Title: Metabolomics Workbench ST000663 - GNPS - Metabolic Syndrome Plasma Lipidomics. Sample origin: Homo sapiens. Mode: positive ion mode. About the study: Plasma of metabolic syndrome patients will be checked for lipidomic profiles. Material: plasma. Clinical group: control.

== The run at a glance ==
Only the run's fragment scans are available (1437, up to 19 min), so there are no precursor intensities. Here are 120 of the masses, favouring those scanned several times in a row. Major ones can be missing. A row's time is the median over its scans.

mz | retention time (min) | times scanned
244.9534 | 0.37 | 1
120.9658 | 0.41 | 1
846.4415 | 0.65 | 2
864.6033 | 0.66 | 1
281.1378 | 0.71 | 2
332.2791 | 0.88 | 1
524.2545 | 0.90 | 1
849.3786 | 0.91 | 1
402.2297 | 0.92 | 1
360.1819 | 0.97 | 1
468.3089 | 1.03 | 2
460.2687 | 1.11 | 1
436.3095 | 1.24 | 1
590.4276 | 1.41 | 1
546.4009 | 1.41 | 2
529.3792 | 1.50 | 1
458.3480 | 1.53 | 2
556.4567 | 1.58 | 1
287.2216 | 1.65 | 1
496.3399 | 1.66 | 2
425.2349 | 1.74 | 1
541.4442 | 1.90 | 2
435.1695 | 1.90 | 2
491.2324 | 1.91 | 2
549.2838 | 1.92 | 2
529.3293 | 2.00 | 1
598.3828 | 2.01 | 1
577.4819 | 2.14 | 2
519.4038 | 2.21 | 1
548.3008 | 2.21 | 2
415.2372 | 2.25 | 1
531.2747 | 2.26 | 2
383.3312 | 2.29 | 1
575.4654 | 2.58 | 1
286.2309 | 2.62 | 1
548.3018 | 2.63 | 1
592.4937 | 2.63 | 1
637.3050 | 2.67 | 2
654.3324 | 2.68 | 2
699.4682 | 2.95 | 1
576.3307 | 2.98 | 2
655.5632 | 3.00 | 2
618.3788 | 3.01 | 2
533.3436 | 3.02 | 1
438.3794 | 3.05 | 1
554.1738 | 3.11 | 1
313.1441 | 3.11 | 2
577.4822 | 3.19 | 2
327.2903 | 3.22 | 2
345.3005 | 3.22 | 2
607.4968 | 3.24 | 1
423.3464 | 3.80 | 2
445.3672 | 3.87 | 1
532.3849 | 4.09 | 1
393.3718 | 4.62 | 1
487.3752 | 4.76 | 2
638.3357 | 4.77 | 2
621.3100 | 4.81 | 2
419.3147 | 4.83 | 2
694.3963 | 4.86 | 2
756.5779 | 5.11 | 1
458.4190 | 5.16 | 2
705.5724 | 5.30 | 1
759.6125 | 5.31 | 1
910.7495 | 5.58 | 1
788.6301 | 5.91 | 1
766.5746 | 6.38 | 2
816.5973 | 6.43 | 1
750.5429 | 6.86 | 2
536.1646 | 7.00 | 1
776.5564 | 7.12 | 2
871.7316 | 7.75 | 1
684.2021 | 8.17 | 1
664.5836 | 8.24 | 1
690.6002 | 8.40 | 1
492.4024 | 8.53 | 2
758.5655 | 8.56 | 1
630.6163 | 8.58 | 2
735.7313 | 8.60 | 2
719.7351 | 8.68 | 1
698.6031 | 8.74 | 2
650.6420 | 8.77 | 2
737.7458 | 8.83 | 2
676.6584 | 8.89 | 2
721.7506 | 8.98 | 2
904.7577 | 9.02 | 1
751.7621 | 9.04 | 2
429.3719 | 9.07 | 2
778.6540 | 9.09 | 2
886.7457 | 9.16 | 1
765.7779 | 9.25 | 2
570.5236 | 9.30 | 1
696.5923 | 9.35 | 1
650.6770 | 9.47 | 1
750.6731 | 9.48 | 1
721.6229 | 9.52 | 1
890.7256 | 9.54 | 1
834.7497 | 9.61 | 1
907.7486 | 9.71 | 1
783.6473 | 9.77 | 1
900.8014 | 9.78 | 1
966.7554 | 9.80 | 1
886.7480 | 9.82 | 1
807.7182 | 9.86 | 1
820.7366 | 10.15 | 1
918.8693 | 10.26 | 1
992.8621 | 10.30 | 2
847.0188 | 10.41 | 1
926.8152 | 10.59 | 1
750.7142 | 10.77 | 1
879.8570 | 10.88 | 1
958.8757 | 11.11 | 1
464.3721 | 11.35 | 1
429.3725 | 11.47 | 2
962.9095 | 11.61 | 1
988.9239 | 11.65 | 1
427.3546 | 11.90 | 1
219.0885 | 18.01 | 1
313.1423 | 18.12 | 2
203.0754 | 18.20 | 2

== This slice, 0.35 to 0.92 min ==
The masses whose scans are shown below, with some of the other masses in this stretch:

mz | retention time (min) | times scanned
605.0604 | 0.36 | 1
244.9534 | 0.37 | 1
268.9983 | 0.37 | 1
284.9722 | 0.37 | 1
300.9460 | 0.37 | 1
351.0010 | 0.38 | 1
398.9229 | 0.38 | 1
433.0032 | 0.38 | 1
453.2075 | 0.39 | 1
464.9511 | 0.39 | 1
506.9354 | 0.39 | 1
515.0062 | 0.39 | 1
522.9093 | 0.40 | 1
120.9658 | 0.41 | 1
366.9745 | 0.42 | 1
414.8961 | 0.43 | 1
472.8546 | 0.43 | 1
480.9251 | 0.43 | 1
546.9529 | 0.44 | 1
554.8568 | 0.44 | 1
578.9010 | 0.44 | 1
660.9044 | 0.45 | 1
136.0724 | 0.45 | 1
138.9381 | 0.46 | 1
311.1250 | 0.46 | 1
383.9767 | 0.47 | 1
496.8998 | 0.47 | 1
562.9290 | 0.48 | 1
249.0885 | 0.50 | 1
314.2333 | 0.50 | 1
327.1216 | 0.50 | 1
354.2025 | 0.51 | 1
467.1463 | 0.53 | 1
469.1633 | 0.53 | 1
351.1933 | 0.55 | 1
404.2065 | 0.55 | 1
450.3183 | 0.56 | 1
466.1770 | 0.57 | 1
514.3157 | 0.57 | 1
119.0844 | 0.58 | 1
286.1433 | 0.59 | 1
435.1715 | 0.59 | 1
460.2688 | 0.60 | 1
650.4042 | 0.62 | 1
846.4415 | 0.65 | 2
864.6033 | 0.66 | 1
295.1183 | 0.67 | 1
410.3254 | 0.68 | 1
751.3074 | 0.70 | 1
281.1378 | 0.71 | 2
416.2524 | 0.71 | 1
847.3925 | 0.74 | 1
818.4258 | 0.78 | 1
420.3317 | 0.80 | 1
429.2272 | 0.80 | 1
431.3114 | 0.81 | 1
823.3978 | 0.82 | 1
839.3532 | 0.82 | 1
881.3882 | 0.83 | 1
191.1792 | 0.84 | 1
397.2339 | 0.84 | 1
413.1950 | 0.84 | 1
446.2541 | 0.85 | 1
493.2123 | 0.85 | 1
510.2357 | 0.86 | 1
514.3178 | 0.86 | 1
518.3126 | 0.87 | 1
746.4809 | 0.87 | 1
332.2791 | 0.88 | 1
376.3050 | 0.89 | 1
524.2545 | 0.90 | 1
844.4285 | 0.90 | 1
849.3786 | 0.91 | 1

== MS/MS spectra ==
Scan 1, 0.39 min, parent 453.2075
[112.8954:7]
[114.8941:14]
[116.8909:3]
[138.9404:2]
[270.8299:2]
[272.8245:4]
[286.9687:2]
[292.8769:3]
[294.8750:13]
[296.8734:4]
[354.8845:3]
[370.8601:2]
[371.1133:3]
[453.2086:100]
Ion formula probably C24H31F2O6+.

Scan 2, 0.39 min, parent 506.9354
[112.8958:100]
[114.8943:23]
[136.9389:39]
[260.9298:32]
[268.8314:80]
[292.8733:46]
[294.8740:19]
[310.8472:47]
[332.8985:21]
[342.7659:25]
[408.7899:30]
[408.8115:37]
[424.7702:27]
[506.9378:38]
Likely inorganic or metal-containing ion.

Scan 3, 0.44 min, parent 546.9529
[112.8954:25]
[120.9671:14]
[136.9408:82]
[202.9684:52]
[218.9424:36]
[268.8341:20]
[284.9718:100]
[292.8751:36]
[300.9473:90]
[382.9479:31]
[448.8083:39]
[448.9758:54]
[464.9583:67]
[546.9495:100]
Likely inorganic or metal-containing ion.

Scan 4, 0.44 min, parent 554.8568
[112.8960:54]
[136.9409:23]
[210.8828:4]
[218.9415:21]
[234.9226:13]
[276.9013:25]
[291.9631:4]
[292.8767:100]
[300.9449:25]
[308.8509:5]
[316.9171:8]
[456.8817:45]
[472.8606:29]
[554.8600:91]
Likely inorganic or metal-containing ion.

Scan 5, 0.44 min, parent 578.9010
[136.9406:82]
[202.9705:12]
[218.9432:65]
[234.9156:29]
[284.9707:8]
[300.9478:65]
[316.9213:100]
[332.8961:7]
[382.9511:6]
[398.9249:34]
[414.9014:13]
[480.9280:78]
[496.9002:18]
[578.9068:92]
Likely inorganic or metal-containing ion.

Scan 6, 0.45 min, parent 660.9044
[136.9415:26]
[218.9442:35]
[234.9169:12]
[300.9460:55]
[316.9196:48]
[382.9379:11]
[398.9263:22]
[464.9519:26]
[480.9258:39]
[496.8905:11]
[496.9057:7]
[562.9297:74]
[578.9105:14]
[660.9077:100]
Likely inorganic or metal-containing ion.

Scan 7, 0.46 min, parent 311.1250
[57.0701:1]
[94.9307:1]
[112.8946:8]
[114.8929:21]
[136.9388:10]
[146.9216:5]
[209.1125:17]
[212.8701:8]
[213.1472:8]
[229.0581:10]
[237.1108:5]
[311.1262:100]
Ion formula probably C11H23N2O6S+. This spectrum alone may not be enough to confirm it.

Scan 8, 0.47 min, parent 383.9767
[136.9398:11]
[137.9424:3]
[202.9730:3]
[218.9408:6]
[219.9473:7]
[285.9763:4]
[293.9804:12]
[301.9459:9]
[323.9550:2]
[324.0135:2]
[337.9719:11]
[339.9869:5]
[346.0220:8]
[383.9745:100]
Likely inorganic or metal-containing ion.

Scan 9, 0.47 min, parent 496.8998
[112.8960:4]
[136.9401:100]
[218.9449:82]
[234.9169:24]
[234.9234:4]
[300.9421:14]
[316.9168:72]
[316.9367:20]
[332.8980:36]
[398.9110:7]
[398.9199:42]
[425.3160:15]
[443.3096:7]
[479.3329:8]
Likely inorganic or metal-containing ion.

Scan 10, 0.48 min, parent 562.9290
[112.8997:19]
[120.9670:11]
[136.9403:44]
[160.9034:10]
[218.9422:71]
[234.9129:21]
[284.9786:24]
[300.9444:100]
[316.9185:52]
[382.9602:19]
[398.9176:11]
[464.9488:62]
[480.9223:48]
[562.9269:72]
Likely inorganic or metal-containing ion.

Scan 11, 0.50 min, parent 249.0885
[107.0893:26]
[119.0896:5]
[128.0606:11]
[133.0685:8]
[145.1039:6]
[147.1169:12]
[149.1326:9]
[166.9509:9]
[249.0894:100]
Ion formula probably C12H18KO3+. Another ion of the same compound would help confirm this.

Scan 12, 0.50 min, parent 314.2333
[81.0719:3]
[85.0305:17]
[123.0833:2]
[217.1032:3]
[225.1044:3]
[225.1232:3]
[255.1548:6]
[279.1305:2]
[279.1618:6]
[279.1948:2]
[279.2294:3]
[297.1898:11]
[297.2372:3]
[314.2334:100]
Ion formula probably C17H32NO4+.

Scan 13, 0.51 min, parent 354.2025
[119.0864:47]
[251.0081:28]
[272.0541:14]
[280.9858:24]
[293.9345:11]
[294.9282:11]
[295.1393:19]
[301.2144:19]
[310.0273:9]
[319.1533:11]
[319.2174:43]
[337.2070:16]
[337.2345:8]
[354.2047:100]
Low-mass fragments fit 119.0864 C9H11+.

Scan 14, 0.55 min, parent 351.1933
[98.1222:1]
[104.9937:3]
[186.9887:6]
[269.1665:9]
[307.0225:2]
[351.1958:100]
Ion formula probably C18H32KO4+. Another ion of the same compound would help confirm this.

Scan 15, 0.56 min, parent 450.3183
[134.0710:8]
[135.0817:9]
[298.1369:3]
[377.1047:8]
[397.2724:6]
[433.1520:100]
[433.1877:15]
Ion formula probably C26H44NO5+. This scan alone may not settle the call. Much of the strong signal is not assigned to this ion.

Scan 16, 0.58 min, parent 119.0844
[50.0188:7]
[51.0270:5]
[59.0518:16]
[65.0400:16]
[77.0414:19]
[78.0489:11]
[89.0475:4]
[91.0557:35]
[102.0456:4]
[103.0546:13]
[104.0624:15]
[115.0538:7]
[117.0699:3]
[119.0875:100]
Low-mass fragments fit 117.0699 C9H9+, 103.0546 C8H7+.

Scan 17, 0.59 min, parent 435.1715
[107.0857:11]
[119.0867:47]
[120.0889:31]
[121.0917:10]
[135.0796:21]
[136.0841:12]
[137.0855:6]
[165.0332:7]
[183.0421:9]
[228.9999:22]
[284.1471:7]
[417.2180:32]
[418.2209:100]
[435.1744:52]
Low-mass fragments fit 119.0867 C9H11+, 107.0857 C8H11+.

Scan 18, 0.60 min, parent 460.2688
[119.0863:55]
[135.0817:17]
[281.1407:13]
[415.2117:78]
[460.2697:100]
Ion formula probably C26H38NO6+.
Fragment ions:
- 119.0863: C9H11+
- 135.0817: C9H11O+
- 281.1407: C18H19NO2+•
- 415.2117: C24H31O6+ (loss of C2H7N)
- 460.2697: C26H38NO6+ precursor

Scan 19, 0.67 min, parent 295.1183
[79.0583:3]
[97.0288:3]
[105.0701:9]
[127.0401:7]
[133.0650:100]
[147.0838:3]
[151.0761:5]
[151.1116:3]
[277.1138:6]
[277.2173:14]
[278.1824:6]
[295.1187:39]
The ion is C15H19O6+.
Fragment ions:
- 105.0701: C8H9+
- 127.0401: C6H7O3+
- 133.0650: C9H9O+
- 151.0761: C9H11O2+
- 295.1187: C15H19O6+ precursor

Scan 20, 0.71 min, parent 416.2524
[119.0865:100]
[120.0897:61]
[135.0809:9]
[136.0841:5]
Ion formula probably C23H34N3O4+. This spectrum alone may not be enough to confirm it.
Fragment ions:
- 119.0865: C9H11+
- 135.0809: C9H11O+

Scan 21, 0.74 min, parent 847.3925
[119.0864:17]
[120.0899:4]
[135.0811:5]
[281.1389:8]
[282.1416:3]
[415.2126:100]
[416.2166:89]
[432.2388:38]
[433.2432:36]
Low-mass fragments fit 135.0811 C9H11O+, 119.0864 C9H11+.

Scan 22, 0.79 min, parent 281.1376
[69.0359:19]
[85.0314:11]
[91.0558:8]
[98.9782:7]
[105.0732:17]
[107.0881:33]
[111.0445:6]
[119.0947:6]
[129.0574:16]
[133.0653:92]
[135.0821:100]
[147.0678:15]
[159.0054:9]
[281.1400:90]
Ion formula probably C15H21O5+. This scan alone may not settle the call. Much of the strong signal is not assigned to this ion.

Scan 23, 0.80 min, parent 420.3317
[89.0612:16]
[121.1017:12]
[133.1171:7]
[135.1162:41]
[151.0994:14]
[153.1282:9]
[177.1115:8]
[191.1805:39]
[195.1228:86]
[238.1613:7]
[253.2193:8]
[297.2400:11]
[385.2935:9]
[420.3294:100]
Likely formula C22H42O6 ([M+NH4]+, ion C22H46NO6+).
Fragment ions:
- 121.1017: C9H13+
- 135.1162: C10H15+
- 151.0994: C9H13NO+•
- 153.1282: C10H17O+
- 191.1805: C14H23+
- 195.1228: C8H19O5+
- 385.2935: C22H41O5+ (loss of H2O + NH3)
- 420.3294: C22H46NO6+ precursor

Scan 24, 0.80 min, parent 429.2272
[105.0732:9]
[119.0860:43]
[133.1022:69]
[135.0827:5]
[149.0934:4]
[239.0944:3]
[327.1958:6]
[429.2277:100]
Ion formula probably C23H34NaO6+. This scan alone may not settle the call.
Fragment ions:
- 119.0860: C9H11+
- 133.1022: C10H13+
- 149.0934: C8H14NaO+
- 327.1958: C21H27O3+
- 429.2277: C23H34NaO6+ precursor

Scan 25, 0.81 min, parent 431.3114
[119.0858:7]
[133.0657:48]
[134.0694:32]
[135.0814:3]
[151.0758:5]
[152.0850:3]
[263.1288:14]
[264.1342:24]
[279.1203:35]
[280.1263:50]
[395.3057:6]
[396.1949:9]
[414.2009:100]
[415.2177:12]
Ion formula probably C27H43O4+. Much of the strong signal is not assigned to this ion.

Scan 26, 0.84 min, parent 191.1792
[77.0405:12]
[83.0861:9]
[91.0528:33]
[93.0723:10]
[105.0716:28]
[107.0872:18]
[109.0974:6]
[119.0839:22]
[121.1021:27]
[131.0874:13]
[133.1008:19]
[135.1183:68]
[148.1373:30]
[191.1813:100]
Low-mass fragments fit 133.1008 C10H13+, 121.1021 C9H13+, 83.0861 C6H11+.

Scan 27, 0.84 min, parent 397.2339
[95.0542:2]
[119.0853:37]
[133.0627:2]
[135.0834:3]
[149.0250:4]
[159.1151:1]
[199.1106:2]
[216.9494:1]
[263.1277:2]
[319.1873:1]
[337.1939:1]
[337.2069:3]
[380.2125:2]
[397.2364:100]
Ion formula probably C20H38KO5+. Another ion of the same compound would help confirm this.
Fragment ions:
- 119.0853: C9H11+
- 397.2364: C20H38KO5+ precursor

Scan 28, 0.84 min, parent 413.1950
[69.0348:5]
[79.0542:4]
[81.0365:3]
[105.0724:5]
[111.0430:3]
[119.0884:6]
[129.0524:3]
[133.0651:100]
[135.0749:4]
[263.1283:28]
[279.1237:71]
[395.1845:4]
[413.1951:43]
Likely formula C24H28O6 ([M+H]+, ion C24H29O6+).
Fragment ions:
- 133.0651: C9H9O+
- 263.1283: C15H19O4+
- 279.1237: C15H19O5+
- 413.1951: C24H29O6+ precursor

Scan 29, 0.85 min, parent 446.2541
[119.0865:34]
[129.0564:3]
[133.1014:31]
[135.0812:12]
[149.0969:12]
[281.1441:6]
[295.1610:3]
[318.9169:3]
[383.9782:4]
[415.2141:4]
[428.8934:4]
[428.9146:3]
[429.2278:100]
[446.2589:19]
Ion formula probably C25H36NO6+. This scan alone may not settle the call.
Fragment ions:
- 119.0865: C9H11+
- 133.1014: C10H13+
- 135.0812: C9H11O+
- 149.0969: C10H13O+
- 429.2278: C25H33O6+ (loss of NH3)
- 446.2589: C25H36NO6+ precursor
Candidates for C25H32O6 [M+NH4]+, with the chance of each:
- Cc1ccc(C2OC(C(O)CO)C3OC(c4ccc(C)c(C)c4)OC(C)C3O2)cc1C, p=0.08
- Cc1ccc(C2OC3COC(c4ccc(C(C)C)cc4)OC3C(C(O)CO)O2)cc1C, p=0.06
- Cc1ccc(C2OCC3OC(c4ccc(C(C)C)cc4)OC(C(O)CO)C3O2)cc1C, p=0.03
- none of these, p=0.83

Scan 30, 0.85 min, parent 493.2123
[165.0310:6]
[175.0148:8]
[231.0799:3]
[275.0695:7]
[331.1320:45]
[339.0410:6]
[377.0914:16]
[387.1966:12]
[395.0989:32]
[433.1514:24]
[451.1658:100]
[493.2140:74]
Ion formula probably C22H39O8P2+. Another ion of the same compound would help confirm this.
Fragment ions:
- 165.0310: C5H10O4P+
- 175.0148: C6H8O4P+
- 339.0410: C11H17O8P2+
- 377.0914: C15H23O7P2+
- 433.1514: C19H31O7P2+ (loss of C3H8O)
- 451.1658: C19H33O8P2+ (loss of C3H6)
- 493.2140: C22H39O8P2+ precursor

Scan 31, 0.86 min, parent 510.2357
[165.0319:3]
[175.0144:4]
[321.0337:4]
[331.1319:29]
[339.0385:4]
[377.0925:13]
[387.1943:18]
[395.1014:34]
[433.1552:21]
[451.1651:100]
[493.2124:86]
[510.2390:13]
Likely formula C22H38O8P2 ([M+NH4]+, ion C22H42NO8P2+). This scan alone may not settle the call.
Fragment ions:
- 395.1014: C15H25O8P2+
- 433.1552: C19H31O7P2+
- 451.1651: C19H33O8P2+ (loss of C3H9N)
- 493.2124: C22H39O8P2+ (loss of NH3)
- 510.2390: C22H42NO8P2+ precursor

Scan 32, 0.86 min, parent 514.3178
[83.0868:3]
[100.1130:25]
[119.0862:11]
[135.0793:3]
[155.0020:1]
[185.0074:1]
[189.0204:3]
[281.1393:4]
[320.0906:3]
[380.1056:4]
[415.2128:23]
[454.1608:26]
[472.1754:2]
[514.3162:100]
Low-mass fragments fit 119.0862 C9H11+, 100.1130 C6H14N+, 83.0868 C6H11+.

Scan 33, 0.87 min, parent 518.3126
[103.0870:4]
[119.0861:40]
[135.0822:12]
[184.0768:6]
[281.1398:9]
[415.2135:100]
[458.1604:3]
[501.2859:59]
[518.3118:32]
Mass differences fit NH3 to 501.2859. Low-mass fragments fit 119.0861 C9H11+.

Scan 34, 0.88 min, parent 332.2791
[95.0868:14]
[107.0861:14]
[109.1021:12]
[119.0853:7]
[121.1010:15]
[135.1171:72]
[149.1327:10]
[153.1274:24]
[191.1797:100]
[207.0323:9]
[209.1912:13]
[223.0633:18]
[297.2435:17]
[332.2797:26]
Likely formula C18H34O4 ([M+NH4]+, ion C18H38NO4+).
Fragment ions:
- 95.0868: C7H11+
- 107.0861: C8H11+
- 109.1021: C8H13+
- 119.0853: C9H11+
- 121.1010: C9H13+
- 135.1171: C10H15+
- 149.1327: C11H17+
- 153.1274: C10H17O+
- 297.2435: C18H33O3+ (loss of H2O + NH3)
- 332.2797: C18H38NO4+ precursor
Candidates for C18H34O4 [M+NH4]+, with the chance of each:
- CC(C)CC(C)(C#CC(C)(CC(C)C)OCCO)OCCO, p=0.49
- 2-(2-hydroxyethoxy)ethyl (Z)-tetradec-9-enoate, CCCCC=CCCCCCCCC(=O)OCCOCCO, p=0.04
- none of these, p=0.47

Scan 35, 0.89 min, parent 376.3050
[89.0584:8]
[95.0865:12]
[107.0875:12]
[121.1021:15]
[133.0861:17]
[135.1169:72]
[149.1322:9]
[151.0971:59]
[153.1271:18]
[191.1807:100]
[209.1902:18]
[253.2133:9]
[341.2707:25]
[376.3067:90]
Ion formula probably C20H42NO5+.
Fragment ions:
- 95.0865: C7H11+
- 121.1021: C9H13+
- 135.1169: C10H15+
- 149.1322: C11H17+
- 151.0971: C6H15O4+
- 153.1271: C10H17O+
- 191.1807: C14H23+
- 341.2707: C20H37O4+ (loss of H2O + NH3)
- 376.3067: C20H42NO5+ precursor

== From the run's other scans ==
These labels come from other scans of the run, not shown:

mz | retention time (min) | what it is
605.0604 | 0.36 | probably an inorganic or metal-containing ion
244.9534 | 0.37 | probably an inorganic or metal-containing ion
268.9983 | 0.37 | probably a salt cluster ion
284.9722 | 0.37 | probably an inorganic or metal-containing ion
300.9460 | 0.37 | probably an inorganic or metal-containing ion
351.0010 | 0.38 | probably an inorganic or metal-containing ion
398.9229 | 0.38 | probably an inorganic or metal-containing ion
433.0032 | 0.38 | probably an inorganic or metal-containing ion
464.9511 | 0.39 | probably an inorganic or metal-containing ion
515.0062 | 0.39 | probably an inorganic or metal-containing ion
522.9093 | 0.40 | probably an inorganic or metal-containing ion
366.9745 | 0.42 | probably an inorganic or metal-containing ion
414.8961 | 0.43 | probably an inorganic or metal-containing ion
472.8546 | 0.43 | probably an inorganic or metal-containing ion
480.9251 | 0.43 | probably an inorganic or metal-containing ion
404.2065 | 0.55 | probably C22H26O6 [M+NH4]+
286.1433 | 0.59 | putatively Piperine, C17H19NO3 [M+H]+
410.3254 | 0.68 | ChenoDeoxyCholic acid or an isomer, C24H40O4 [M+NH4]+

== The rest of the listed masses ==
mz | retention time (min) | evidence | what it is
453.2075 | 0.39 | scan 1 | tentatively C24H31F2O6+
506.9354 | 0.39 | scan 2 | probably an inorganic or metal-containing ion
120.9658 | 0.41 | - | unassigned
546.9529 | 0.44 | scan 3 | probably an inorganic or metal-containing ion
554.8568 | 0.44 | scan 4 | probably an inorganic or metal-containing ion
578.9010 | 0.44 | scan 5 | probably an inorganic or metal-containing ion
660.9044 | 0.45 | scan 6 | probably an inorganic or metal-containing ion
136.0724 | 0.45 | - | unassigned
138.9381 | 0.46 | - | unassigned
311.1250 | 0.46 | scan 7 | tentatively C11H23N2O6S+
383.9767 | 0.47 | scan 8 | probably an inorganic or metal-containing ion
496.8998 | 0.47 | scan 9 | probably an inorganic or metal-containing ion
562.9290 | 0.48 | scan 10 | probably an inorganic or metal-containing ion
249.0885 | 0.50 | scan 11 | tentatively C12H18KO3+
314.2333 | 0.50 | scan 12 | tentatively C17H32NO4+
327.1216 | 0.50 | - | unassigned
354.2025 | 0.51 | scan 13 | unassigned
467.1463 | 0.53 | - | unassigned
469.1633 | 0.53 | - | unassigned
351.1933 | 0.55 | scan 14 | tentatively C18H32KO4+
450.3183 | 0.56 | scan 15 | tentatively C26H44NO5+ (the spectrum may be mixed)
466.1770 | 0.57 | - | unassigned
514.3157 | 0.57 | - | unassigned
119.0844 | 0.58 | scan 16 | unassigned
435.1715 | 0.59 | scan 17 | unassigned
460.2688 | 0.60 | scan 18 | tentatively C26H38NO6+
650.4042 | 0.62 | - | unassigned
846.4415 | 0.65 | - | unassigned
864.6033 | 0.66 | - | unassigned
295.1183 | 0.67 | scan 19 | C15H19O6+
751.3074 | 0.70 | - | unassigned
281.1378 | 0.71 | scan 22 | tentatively C15H21O5+ (the spectrum may be mixed)
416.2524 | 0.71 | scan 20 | tentatively C23H34N3O4+
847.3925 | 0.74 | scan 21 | unassigned
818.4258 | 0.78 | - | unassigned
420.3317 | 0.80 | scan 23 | probably C22H42O6 [M+NH4]+
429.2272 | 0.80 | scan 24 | tentatively C23H34NaO6+
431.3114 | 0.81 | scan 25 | tentatively C27H43O4+ (the spectrum may be mixed)
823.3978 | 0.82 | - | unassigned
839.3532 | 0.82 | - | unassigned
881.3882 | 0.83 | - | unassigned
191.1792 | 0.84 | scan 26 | unassigned
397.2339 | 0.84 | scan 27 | tentatively C20H38KO5+
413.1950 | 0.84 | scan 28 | probably C24H28O6 [M+H]+
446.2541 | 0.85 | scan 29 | tentatively C25H36NO6+
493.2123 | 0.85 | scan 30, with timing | probably [M+H]+ of the molecule that gives 510.2357 (C22H38O8P2)
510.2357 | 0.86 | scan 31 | probably C22H38O8P2 [M+NH4]+
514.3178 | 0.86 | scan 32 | unassigned
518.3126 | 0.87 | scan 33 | unassigned
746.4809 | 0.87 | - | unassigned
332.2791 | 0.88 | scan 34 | probably C18H34O4 [M+NH4]+
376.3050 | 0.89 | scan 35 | tentatively C20H42NO5+
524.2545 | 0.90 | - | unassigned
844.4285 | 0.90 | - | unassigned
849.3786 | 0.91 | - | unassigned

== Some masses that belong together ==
- At 0.86 min, 2 masses probably come from one molecule, C22H38O8P2: 510.2357 [M+NH4]+ and 493.2123 [M+H]+.